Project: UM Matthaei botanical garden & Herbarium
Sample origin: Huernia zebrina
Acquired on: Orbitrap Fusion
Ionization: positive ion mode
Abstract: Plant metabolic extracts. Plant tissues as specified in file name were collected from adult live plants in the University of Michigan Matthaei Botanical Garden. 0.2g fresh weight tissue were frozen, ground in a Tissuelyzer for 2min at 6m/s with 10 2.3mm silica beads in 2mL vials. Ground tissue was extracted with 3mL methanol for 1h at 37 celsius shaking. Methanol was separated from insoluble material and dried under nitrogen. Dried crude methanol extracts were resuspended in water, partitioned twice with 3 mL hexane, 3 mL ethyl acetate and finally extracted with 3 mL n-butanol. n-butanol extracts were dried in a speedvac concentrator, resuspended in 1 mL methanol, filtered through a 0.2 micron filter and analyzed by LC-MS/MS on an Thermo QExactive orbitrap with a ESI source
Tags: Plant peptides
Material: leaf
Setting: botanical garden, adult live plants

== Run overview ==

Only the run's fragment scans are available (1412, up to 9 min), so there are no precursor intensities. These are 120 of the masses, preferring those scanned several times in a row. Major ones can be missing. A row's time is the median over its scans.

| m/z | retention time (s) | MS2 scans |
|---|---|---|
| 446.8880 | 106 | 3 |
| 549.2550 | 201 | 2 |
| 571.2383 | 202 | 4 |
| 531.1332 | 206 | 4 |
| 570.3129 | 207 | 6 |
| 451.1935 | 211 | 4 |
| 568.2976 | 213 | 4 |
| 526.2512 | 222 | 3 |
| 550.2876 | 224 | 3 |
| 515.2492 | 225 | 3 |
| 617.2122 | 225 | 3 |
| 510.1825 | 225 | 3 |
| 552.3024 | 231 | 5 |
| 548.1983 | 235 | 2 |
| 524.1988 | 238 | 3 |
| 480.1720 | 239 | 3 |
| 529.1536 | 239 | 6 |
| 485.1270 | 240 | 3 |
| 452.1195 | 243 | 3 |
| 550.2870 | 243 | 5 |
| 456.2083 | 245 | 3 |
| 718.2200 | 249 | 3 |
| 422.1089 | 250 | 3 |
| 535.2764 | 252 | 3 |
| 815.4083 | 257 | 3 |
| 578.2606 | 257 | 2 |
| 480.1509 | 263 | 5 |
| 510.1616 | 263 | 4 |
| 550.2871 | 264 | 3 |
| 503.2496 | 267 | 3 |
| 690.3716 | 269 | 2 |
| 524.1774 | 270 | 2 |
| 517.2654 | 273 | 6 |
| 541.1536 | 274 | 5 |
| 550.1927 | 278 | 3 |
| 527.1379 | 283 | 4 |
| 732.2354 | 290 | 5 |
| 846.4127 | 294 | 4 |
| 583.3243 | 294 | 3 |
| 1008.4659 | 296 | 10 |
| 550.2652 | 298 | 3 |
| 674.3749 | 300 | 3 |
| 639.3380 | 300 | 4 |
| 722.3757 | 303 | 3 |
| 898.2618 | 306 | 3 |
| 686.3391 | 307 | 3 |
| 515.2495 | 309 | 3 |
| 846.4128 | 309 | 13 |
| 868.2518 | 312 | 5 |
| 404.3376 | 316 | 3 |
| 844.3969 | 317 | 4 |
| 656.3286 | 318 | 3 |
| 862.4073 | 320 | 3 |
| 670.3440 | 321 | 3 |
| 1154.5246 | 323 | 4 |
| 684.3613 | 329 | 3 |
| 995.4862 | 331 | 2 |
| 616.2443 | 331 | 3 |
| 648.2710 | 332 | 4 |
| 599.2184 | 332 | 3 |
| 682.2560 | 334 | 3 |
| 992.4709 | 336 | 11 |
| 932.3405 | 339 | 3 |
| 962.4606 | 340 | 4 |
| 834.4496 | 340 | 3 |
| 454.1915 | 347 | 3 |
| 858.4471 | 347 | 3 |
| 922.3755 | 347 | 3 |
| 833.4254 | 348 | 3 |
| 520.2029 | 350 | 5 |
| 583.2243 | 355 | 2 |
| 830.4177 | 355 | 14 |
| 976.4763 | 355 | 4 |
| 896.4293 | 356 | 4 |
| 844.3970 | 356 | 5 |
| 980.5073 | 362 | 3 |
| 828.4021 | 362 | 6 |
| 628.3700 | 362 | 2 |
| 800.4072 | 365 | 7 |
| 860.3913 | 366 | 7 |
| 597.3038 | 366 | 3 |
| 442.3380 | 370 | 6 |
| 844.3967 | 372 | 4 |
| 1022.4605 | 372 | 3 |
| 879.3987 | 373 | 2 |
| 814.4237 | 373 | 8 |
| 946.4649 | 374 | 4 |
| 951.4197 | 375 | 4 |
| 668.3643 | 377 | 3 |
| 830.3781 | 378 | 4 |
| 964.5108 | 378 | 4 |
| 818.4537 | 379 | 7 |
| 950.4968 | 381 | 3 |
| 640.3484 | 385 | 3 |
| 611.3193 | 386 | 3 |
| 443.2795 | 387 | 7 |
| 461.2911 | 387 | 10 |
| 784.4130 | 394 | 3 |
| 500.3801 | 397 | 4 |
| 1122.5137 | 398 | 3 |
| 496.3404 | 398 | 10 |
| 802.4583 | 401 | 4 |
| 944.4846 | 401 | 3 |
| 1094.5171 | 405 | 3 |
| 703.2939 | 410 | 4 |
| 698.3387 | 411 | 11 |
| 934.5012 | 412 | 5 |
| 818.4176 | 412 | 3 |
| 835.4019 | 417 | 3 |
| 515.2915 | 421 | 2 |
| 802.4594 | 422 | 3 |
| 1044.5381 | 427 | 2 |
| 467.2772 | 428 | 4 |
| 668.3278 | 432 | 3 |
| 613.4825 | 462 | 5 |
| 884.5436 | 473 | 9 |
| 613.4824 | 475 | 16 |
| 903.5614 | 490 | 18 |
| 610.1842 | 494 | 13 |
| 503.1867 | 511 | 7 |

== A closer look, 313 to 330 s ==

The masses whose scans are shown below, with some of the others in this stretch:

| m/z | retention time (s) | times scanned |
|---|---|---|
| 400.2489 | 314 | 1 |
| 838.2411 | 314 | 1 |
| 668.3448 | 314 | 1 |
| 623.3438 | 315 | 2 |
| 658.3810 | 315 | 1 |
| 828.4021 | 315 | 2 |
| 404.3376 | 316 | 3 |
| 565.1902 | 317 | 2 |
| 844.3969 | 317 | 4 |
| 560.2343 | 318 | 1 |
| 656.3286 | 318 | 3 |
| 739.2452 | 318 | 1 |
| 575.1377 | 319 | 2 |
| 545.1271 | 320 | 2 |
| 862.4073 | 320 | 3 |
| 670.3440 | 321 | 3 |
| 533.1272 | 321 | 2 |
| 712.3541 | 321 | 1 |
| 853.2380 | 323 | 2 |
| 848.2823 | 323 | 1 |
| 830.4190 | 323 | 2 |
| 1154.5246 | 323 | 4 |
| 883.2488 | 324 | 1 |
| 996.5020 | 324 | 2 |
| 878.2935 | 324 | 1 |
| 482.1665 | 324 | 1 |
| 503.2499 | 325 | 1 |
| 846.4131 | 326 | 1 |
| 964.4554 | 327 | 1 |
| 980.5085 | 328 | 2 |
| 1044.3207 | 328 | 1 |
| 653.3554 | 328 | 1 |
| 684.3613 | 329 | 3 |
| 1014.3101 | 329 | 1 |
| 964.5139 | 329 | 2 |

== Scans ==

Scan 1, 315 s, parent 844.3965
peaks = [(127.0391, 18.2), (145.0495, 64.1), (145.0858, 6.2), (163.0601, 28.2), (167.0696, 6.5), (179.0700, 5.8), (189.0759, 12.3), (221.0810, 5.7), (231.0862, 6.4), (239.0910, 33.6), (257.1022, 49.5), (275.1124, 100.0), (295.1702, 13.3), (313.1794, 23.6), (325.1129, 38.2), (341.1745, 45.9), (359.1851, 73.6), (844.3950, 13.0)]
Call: Likely formula C40H58O18 ([M+NH4]+, ion C40H62NO18+). Confidence 0.99.
Assigned peaks:
- 844.3950 C40H62NO18+ precursor
- 359.1851 C21H27O5+
- 341.1745 C21H25O4+
- 325.1129 C12H21O10+
- 313.1794 C20H25O3+
- 295.1702 C20H23O2+
- 275.1124 C12H19O7+
- 257.1022 C12H17O6+
- 239.0910 C12H15O5+
- 231.0862 C10H15O6+
- 221.0810 C12H13O4+
- 189.0759 C8H13O5+
- 179.0700 C10H11O3+
- 167.0696 C9H11O3+
- 163.0601 C6H11O5+
- 145.0858 C7H13O3+

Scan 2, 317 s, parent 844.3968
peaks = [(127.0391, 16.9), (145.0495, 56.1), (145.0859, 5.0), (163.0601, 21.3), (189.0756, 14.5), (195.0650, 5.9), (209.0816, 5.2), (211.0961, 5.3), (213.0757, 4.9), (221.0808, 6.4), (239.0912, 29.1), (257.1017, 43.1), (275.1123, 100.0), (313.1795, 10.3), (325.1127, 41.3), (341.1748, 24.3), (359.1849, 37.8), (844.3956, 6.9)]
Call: Likely formula C40H58O18 ([M+NH4]+, ion C40H62NO18+). Confidence 0.99.
Assigned peaks:
- 844.3956 C40H62NO18+ precursor
- 359.1849 C21H27O5+
- 341.1748 C21H25O4+
- 325.1127 C12H21O10+
- 313.1795 C20H25O3+
- 275.1123 C12H19O7+
- 257.1017 C12H17O6+
- 239.0912 C12H15O5+
- 221.0808 C12H13O4+
- 213.0757 C10H13O5+
- 211.0961 C11H15O4+
- 209.0816 C11H13O4+
- 195.0650 C10H11O4+
- 189.0756 C8H13O5+
- 163.0601 C6H11O5+
- 145.0859 C7H13O3+

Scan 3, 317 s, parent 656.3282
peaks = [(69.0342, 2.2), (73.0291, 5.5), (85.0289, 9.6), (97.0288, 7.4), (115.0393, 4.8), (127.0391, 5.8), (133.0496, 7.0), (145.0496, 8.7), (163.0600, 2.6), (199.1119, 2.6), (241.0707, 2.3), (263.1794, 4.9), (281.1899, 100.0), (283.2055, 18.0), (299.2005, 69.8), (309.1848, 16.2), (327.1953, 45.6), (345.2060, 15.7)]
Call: Likely formula C32H46O13 ([M+NH4]+, ion C32H50NO13+). Confidence 0.95. Class: Steroids and steroid derivatives.
Assigned peaks:
- 345.2060 C21H29O4+
- 327.1953 C21H27O3+
- 309.1848 C21H25O2+
- 299.2005 C20H27O2+
- 283.2055 C20H27O+
- 281.1899 C20H25O+
- 263.1794 C20H23+
- 133.0496 C5H9O4+
- 115.0393 C5H7O3+
- 97.0288 C5H5O2+
- 85.0289 C4H5O2+
- 73.0291 C3H5O2+

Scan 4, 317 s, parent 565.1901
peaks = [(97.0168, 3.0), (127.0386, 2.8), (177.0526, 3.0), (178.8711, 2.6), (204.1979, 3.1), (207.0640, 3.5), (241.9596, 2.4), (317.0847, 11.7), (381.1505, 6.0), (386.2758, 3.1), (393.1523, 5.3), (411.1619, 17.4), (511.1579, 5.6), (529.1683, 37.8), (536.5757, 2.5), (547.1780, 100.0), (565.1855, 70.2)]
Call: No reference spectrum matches. No confident formula. Mass differences fit H2O to 547.1780, 2 H2O to 529.1683.

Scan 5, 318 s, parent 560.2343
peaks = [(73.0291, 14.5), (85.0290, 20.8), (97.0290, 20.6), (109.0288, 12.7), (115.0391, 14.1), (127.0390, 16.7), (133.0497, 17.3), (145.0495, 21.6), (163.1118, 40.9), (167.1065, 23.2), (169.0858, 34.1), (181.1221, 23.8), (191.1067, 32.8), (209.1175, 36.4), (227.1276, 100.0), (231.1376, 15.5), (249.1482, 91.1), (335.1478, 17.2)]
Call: Likely formula C25H34O13 ([M+NH4]+, ion C25H38NO13+). Confidence 0.90.
Assigned peaks:
- 335.1478 C18H23O6+
- 249.1482 C15H21O3+
- 231.1376 C15H19O2+
- 227.1276 C12H19O4+
- 209.1175 C12H17O3+
- 191.1067 C12H15O2+
- 181.1221 C11H17O2+
- 169.0858 C9H13O3+
- 167.1065 C10H15O2+
- 163.1118 C11H15O+
- 133.0497 C5H9O4+
- 115.0391 C5H7O3+
- 109.0288 C6H5O2+
- 97.0290 C5H5O2+
- 85.0290 C4H5O2+
- 73.0291 C3H5O2+

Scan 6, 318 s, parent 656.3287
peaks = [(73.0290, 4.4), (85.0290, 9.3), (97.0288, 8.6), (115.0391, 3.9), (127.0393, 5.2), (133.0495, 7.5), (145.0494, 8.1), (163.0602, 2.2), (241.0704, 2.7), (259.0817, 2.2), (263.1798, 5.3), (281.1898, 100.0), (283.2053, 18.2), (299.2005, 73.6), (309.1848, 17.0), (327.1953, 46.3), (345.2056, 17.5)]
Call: Likely formula C32H46O13 ([M+NH4]+, ion C32H50NO13+). Confidence 0.95. Class: Steroids and steroid derivatives.
Assigned peaks:
- 345.2056 C21H29O4+
- 327.1953 C21H27O3+
- 309.1848 C21H25O2+
- 299.2005 C20H27O2+
- 283.2053 C20H27O+
- 281.1898 C20H25O+
- 263.1798 C20H23+
- 133.0495 C5H9O4+
- 97.0288 C5H5O2+
- 85.0290 C4H5O2+
- 73.0290 C3H5O2+

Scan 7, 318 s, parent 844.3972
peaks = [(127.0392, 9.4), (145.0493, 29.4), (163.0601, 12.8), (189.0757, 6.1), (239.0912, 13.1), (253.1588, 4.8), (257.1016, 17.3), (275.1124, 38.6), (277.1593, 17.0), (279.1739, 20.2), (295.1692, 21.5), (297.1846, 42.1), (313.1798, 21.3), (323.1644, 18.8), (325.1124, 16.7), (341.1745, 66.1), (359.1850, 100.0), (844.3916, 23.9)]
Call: Ion formula probably C40H62NO18+. Confidence 0.83.
Assigned peaks:
- 844.3916 C40H62NO18+ precursor
- 359.1850 C21H27O5+
- 341.1745 C21H25O4+
- 325.1124 C12H21O10+
- 323.1644 C21H23O3+
- 313.1798 C20H25O3+
- 297.1846 C20H25O2+
- 295.1692 C20H23O2+
- 279.1739 C20H23O+
- 277.1593 C20H21O+
- 275.1124 C12H19O7+
- 257.1016 C12H17O6+
- 253.1588 C18H21O+
- 239.0912 C12H15O5+
- 189.0757 C8H13O5+
- 163.0601 C6H11O5+

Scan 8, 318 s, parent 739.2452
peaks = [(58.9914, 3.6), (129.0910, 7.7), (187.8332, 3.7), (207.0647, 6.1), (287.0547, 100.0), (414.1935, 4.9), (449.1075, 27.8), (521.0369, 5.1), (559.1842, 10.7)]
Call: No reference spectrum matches. Candidate ion formulas, none certain: C35H39N4O14+ 0.12. Mass differences fit C6H12O6 to 559.1842.

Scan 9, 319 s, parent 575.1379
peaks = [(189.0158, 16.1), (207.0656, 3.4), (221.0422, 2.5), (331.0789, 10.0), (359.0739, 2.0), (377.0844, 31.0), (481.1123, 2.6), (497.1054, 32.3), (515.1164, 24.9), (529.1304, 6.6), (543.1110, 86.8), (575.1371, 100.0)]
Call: Likely formula C25H28O14 ([M+Na]+, ion C25H28NaO14+). Confidence 0.73.
Assigned peaks:
- 575.1371 C25H28NaO14+ precursor
- 543.1110 C24H24NaO13+
- 529.1304 C24H26NaO12+
- 515.1164 C23H24NaO12+
- 497.1054 C23H22NaO11+
- 377.0844 C16H18NaO9+
- 331.0789 C15H16NaO7+
- 189.0158 C8H6NaO4+

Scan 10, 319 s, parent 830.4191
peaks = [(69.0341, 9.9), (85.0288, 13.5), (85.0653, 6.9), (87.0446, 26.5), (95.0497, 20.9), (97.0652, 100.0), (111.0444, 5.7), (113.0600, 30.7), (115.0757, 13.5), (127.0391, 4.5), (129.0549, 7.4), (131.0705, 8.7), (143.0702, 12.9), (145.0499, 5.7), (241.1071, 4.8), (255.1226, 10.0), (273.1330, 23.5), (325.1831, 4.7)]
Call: Ion formula probably C40H64NO17+. Confidence 0.68.
Assigned peaks:
- 273.1330 C13H21O6+
- 255.1226 C13H19O5+
- 241.1071 C12H17O5+
- 143.0702 C7H11O3+
- 131.0705 C6H11O3+
- 129.0549 C6H9O3+
- 115.0757 C6H11O2+
- 113.0600 C6H9O2+
- 111.0444 C6H7O2+
- 97.0652 C6H9O+
- 95.0497 C6H7O+
- 87.0446 C4H7O2+
- 85.0653 C5H9O+
- 85.0288 C4H5O2+
- 69.0341 C4H5O+

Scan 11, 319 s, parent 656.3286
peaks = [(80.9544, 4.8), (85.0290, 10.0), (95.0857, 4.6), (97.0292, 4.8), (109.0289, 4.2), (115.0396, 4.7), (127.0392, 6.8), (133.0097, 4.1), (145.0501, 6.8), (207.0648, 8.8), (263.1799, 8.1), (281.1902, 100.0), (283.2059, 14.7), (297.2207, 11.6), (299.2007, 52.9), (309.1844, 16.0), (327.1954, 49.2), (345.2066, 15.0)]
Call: Likely formula C32H46O13 ([M+NH4]+, ion C32H50NO13+). Confidence 0.94. Class: Steroids and steroid derivatives.
Assigned peaks:
- 345.2066 C21H29O4+
- 327.1954 C21H27O3+
- 309.1844 C21H25O2+
- 299.2007 C20H27O2+
- 297.2207 C21H29O+
- 283.2059 C20H27O+
- 281.1902 C20H25O+
- 263.1799 C20H23+
- 207.0648 C11H11O4+
- 115.0396 C5H7O3+
- 109.0289 C6H5O2+
- 97.0292 C5H5O2+
- 95.0857 C7H11+
- 85.0290 C4H5O2+

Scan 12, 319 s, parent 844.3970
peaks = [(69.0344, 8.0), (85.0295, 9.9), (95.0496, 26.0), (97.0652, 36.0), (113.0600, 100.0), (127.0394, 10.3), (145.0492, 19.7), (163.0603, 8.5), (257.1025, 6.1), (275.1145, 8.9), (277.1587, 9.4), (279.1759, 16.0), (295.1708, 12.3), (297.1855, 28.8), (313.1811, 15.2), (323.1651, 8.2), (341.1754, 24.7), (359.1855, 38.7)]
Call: Likely formula C40H58O18 ([M+NH4]+, ion C40H62NO18+). Confidence 0.83.
Assigned peaks:
- 359.1855 C21H27O5+
- 341.1754 C21H25O4+
- 323.1651 C21H23O3+
- 313.1811 C20H25O3+
- 297.1855 C20H25O2+
- 295.1708 C20H23O2+
- 279.1759 C20H23O+
- 277.1587 C20H21O+
- 257.1025 C12H17O6+
- 163.0603 C6H11O5+
- 113.0600 C6H9O2+
- 97.0652 C6H9O+
- 95.0496 C6H7O+
- 85.0295 C4H5O2+
- 69.0344 C4H5O+

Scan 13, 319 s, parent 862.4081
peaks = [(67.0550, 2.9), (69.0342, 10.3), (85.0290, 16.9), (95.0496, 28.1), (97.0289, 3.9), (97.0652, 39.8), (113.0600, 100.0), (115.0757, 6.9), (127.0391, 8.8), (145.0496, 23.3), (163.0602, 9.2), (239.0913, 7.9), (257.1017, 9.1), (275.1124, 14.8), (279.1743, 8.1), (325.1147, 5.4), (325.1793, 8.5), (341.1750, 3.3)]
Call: Likely formula C40H60O19 ([M+NH4]+, ion C40H64NO19+). Confidence 0.98.
Assigned peaks:
- 325.1793 C21H25O3+
- 325.1147 C12H21O10+
- 279.1743 C20H23O+
- 275.1124 C12H19O7+
- 257.1017 C12H17O6+
- 239.0913 C12H15O5+
- 163.0602 C6H11O5+
- 115.0757 C6H11O2+
- 113.0600 C6H9O2+
- 97.0652 C6H9O+
- 95.0496 C6H7O+
- 85.0290 C4H5O2+
- 69.0342 C4H5O+

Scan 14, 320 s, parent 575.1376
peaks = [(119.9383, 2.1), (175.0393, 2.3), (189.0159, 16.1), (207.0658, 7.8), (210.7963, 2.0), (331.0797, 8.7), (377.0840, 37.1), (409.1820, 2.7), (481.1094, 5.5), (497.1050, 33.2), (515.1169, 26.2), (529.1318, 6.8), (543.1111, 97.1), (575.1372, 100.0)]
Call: Likely formula C25H28O14 ([M+Na]+, ion C25H28NaO14+). Confidence 0.73.
Assigned peaks:
- 575.1372 C25H28NaO14+ precursor
- 543.1111 C24H24NaO13+
- 529.1318 C24H26NaO12+
- 515.1169 C23H24NaO12+
- 497.1050 C23H22NaO11+
- 481.1094 C23H22NaO10+
- 377.0840 C16H18NaO9+
- 331.0797 C15H16NaO7+
- 207.0658 C11H11O4+
- 189.0159 C8H6NaO4+

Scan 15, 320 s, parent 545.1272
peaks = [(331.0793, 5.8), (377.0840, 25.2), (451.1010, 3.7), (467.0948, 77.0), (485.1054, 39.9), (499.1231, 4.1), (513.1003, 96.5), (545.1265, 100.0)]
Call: Ion formula probably C24H26NaO13+. Confidence 0.54.
Assigned peaks:
- 545.1265 C24H26NaO13+ precursor
- 513.1003 C23H22NaO12+
- 499.1231 C23H24NaO11+
- 485.1054 C22H22NaO11+
- 467.0948 C22H20NaO10+
- 377.0840 C16H18NaO9+
- 331.0793 C15H16NaO7+

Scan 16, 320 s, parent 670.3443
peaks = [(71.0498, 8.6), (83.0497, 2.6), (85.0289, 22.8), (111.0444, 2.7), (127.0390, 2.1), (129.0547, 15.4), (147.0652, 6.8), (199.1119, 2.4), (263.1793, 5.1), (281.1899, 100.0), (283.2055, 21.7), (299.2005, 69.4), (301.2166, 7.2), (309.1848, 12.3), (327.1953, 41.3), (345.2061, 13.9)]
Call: Likely formula C33H48O13 ([M+NH4]+, ion C33H52NO13+). Confidence 0.99. Class: Steroids and steroid derivatives.
Assigned peaks:
- 345.2061 C21H29O4+
- 327.1953 C21H27O3+
- 309.1848 C21H25O2+
- 301.2166 C20H29O2+
- 299.2005 C20H27O2+
- 283.2055 C20H27O+
- 281.1899 C20H25O+
- 263.1793 C20H23+
- 147.0652 C6H11O4+
- 129.0547 C6H9O3+
- 85.0289 C4H5O2+
- 71.0498 C4H7O+

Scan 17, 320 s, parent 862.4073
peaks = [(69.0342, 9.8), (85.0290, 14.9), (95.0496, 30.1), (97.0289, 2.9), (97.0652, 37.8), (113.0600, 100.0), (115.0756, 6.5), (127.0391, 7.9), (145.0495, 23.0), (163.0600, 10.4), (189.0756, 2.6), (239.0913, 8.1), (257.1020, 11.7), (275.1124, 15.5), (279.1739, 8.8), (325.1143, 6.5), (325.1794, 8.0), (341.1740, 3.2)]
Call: Likely formula C40H60O19 ([M+NH4]+, ion C40H64NO19+). Confidence 0.98.
Assigned peaks:
- 325.1794 C21H25O3+
- 325.1143 C12H21O10+
- 279.1739 C20H23O+
- 275.1124 C12H19O7+
- 257.1020 C12H17O6+
- 239.0913 C12H15O5+
- 163.0600 C6H11O5+
- 115.0756 C6H11O2+
- 113.0600 C6H9O2+
- 97.0652 C6H9O+
- 95.0496 C6H7O+
- 85.0290 C4H5O2+
- 69.0342 C4H5O+

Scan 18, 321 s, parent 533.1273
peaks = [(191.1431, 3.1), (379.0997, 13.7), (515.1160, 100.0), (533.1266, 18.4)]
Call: Likely formula C23H26O13 ([M+Na]+, ion C23H26NaO13+). Confidence 0.94.
Assigned peaks:
- 533.1266 C23H26NaO13+ precursor
- 515.1160 C23H24NaO12+
- 379.0997 C16H20NaO9+

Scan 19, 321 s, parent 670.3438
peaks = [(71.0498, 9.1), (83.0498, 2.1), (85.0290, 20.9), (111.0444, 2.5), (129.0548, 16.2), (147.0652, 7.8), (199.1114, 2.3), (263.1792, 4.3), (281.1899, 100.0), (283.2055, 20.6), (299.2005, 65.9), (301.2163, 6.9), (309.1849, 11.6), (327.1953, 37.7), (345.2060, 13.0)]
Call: Likely formula C33H48O13 ([M+NH4]+, ion C33H52NO13+). Confidence 0.99. Class: Steroids and steroid derivatives.
Assigned peaks:
- 345.2060 C21H29O4+
- 327.1953 C21H27O3+
- 309.1849 C21H25O2+
- 301.2163 C20H29O2+
- 299.2005 C20H27O2+
- 283.2055 C20H27O+
- 281.1899 C20H25O+
- 263.1792 C20H23+
- 147.0652 C6H11O4+
- 129.0548 C6H9O3+
- 85.0290 C4H5O2+
- 71.0498 C4H7O+

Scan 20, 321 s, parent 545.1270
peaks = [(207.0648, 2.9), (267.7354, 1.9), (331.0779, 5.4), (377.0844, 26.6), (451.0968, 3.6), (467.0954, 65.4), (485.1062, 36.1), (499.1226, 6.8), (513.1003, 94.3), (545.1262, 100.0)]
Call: Ion formula probably C24H26NaO13+. Confidence 0.54.
Assigned peaks:
- 545.1262 C24H26NaO13+ precursor
- 513.1003 C23H22NaO12+
- 499.1226 C23H24NaO11+
- 485.1062 C22H22NaO11+
- 377.0844 C16H18NaO9+
- 331.0779 C15H16NaO7+

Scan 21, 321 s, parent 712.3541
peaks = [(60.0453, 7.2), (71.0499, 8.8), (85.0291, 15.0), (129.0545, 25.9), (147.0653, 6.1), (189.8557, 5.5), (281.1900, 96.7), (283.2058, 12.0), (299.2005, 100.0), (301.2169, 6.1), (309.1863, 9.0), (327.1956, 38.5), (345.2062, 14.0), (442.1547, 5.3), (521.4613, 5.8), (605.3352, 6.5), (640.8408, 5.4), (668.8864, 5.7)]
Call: Ion formula probably C35H54NO14+. Confidence 0.73.
Assigned peaks:
- 605.3352 C33H49O10+
- 442.1547 C16H28NO13+
- 345.2062 C21H29O4+
- 327.1956 C21H27O3+
- 309.1863 C21H25O2+
- 301.2169 C20H29O2+
- 299.2005 C20H27O2+
- 283.2058 C20H27O+
- 281.1900 C20H25O+
- 147.0653 C6H11O4+
- 129.0545 C6H9O3+
- 85.0291 C4H5O2+
- 71.0499 C4H7O+

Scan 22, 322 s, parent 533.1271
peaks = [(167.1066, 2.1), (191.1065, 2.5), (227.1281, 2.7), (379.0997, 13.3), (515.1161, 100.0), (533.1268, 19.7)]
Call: Likely formula C23H26O13 ([M+Na]+, ion C23H26NaO13+). Confidence 0.94.
Assigned peaks:
- 533.1268 C23H26NaO13+ precursor
- 515.1161 C23H24NaO12+
- 379.0997 C16H20NaO9+

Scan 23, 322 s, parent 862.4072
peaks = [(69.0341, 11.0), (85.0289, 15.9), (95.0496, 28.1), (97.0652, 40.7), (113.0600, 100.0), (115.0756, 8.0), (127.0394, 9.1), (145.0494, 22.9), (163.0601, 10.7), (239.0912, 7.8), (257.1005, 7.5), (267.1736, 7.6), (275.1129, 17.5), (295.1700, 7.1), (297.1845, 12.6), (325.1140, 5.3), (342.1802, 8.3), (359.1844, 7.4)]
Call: Likely formula C40H60O19 ([M+NH4]+, ion C40H64NO19+). Confidence 0.98.
Assigned peaks:
- 359.1844 C21H27O5+
- 325.1140 C12H21O10+
- 297.1845 C20H25O2+
- 295.1700 C20H23O2+
- 275.1129 C12H19O7+
- 267.1736 C19H23O+
- 239.0912 C12H15O5+
- 163.0601 C6H11O5+
- 115.0756 C6H11O2+
- 113.0600 C6H9O2+
- 97.0652 C6H9O+
- 95.0496 C6H7O+
- 85.0289 C4H5O2+
- 69.0341 C4H5O+

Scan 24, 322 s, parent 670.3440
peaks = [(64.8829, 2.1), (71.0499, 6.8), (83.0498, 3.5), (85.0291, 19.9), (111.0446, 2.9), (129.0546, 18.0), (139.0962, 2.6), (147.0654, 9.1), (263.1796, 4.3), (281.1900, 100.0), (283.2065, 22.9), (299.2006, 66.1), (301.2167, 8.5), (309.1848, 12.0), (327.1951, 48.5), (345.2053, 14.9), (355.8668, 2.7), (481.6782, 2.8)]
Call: Likely formula C33H48O13 ([M+NH4]+, ion C33H52NO13+). Confidence 0.99. Class: Steroids and steroid derivatives.
Assigned peaks:
- 345.2053 C21H29O4+
- 327.1951 C21H27O3+
- 309.1848 C21H25O2+
- 301.2167 C20H29O2+
- 299.2006 C20H27O2+
- 283.2065 C20H27O+
- 281.1900 C20H25O+
- 263.1796 C20H23+
- 147.0654 C6H11O4+
- 129.0546 C6H9O3+
- 85.0291 C4H5O2+
- 71.0499 C4H7O+

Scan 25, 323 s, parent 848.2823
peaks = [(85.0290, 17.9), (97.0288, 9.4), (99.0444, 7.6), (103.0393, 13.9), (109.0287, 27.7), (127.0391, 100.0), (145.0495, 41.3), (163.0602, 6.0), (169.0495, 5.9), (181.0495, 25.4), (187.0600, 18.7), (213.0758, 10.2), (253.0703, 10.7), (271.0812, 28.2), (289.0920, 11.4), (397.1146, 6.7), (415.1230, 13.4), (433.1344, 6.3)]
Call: Ion formula probably C36H50NO22+. Confidence 0.56.
Possible structures for C36H46O22 [M+NH4]+ (probability):
- COC(=O)c1cc(OC)c(OC2OC(COC(=O)CC(C)(O)CC(=O)OCC3OC(Oc4ccc(C(=O)O)cc4OC)C(O)C(O)C3O)C(O)C(O)C2O)c(OC)c1 (in silico) 0.13
- none of these 0.87
Assigned peaks:
- 433.1344 C18H25O12+
- 415.1230 C18H23O11+
- 397.1146 C18H21O10+
- 289.0920 C12H17O8+
- 271.0812 C12H15O7+
- 253.0703 C12H13O6+
- 213.0758 C10H13O5+
- 187.0600 C8H11O5+
- 181.0495 C9H9O4+
- 169.0495 C8H9O4+
- 163.0602 C6H11O5+
- 109.0287 C6H5O2+
- 103.0393 C4H7O3+
- 99.0444 C5H7O2+
- 97.0288 C5H5O2+
- 85.0290 C4H5O2+

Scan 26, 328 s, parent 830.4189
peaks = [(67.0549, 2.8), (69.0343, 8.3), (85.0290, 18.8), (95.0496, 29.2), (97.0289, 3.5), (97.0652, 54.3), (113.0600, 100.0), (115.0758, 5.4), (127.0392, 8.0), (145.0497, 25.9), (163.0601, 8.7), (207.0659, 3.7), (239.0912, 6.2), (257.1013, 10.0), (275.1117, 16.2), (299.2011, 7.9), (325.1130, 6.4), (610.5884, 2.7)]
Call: Likely formula C40H60O17 ([M+NH4]+, ion C40H64NO17+). Confidence 0.99. Class: Steroids and steroid derivatives.
Assigned peaks:
- 325.1130 C12H21O10+
- 299.2011 C20H27O2+
- 275.1117 C12H19O7+
- 257.1013 C12H17O6+
- 239.0912 C12H15O5+
- 163.0601 C6H11O5+
- 115.0758 C6H11O2+
- 113.0600 C6H9O2+
- 97.0652 C6H9O+
- 95.0496 C6H7O+
- 85.0290 C4H5O2+
- 69.0343 C4H5O+

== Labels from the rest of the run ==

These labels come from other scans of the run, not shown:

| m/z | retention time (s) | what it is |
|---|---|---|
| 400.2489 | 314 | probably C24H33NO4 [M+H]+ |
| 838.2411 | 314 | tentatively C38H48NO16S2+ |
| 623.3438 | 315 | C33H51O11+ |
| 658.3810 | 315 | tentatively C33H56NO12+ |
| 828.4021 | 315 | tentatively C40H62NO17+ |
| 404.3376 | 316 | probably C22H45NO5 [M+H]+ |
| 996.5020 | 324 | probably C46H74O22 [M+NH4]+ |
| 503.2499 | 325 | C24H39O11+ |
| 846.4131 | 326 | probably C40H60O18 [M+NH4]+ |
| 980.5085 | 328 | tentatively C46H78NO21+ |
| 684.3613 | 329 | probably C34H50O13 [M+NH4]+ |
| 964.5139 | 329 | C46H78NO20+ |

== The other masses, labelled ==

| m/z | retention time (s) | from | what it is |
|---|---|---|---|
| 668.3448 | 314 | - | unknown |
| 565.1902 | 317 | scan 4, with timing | probably [M+Na]+ of the molecule that gives 560.2343 (C25H34O13) |
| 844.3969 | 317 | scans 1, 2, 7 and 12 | probably C40H58O18 [M+NH4]+ |
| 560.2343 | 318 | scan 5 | probably C25H34O13 [M+NH4]+ |
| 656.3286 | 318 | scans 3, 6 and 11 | probably C32H46O13 [M+NH4]+ |
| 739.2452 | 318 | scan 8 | unknown |
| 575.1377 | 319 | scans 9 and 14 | probably C25H28O14 [M+Na]+ |
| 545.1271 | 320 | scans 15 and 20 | tentatively C24H26NaO13+ |
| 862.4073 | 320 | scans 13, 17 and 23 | probably C40H60O19 [M+NH4]+ |
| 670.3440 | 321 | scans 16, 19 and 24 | probably C33H48O13 [M+NH4]+ |
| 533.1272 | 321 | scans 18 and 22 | probably C23H26O13 [M+Na]+ |
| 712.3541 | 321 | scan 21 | tentatively C35H54NO14+ |
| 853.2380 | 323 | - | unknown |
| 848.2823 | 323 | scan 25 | tentatively C36H50NO22+ |
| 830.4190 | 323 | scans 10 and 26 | probably C40H60O17 [M+NH4]+ |
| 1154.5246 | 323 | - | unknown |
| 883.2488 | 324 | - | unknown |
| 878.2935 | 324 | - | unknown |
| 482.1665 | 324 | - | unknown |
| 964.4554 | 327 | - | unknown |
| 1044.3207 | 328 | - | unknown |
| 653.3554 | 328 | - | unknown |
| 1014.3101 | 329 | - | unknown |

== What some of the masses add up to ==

- At 318 s, 2 masses probably come from one molecule, C25H34O13: 560.2343 [M+NH4]+ and 565.1902 [M+Na]+.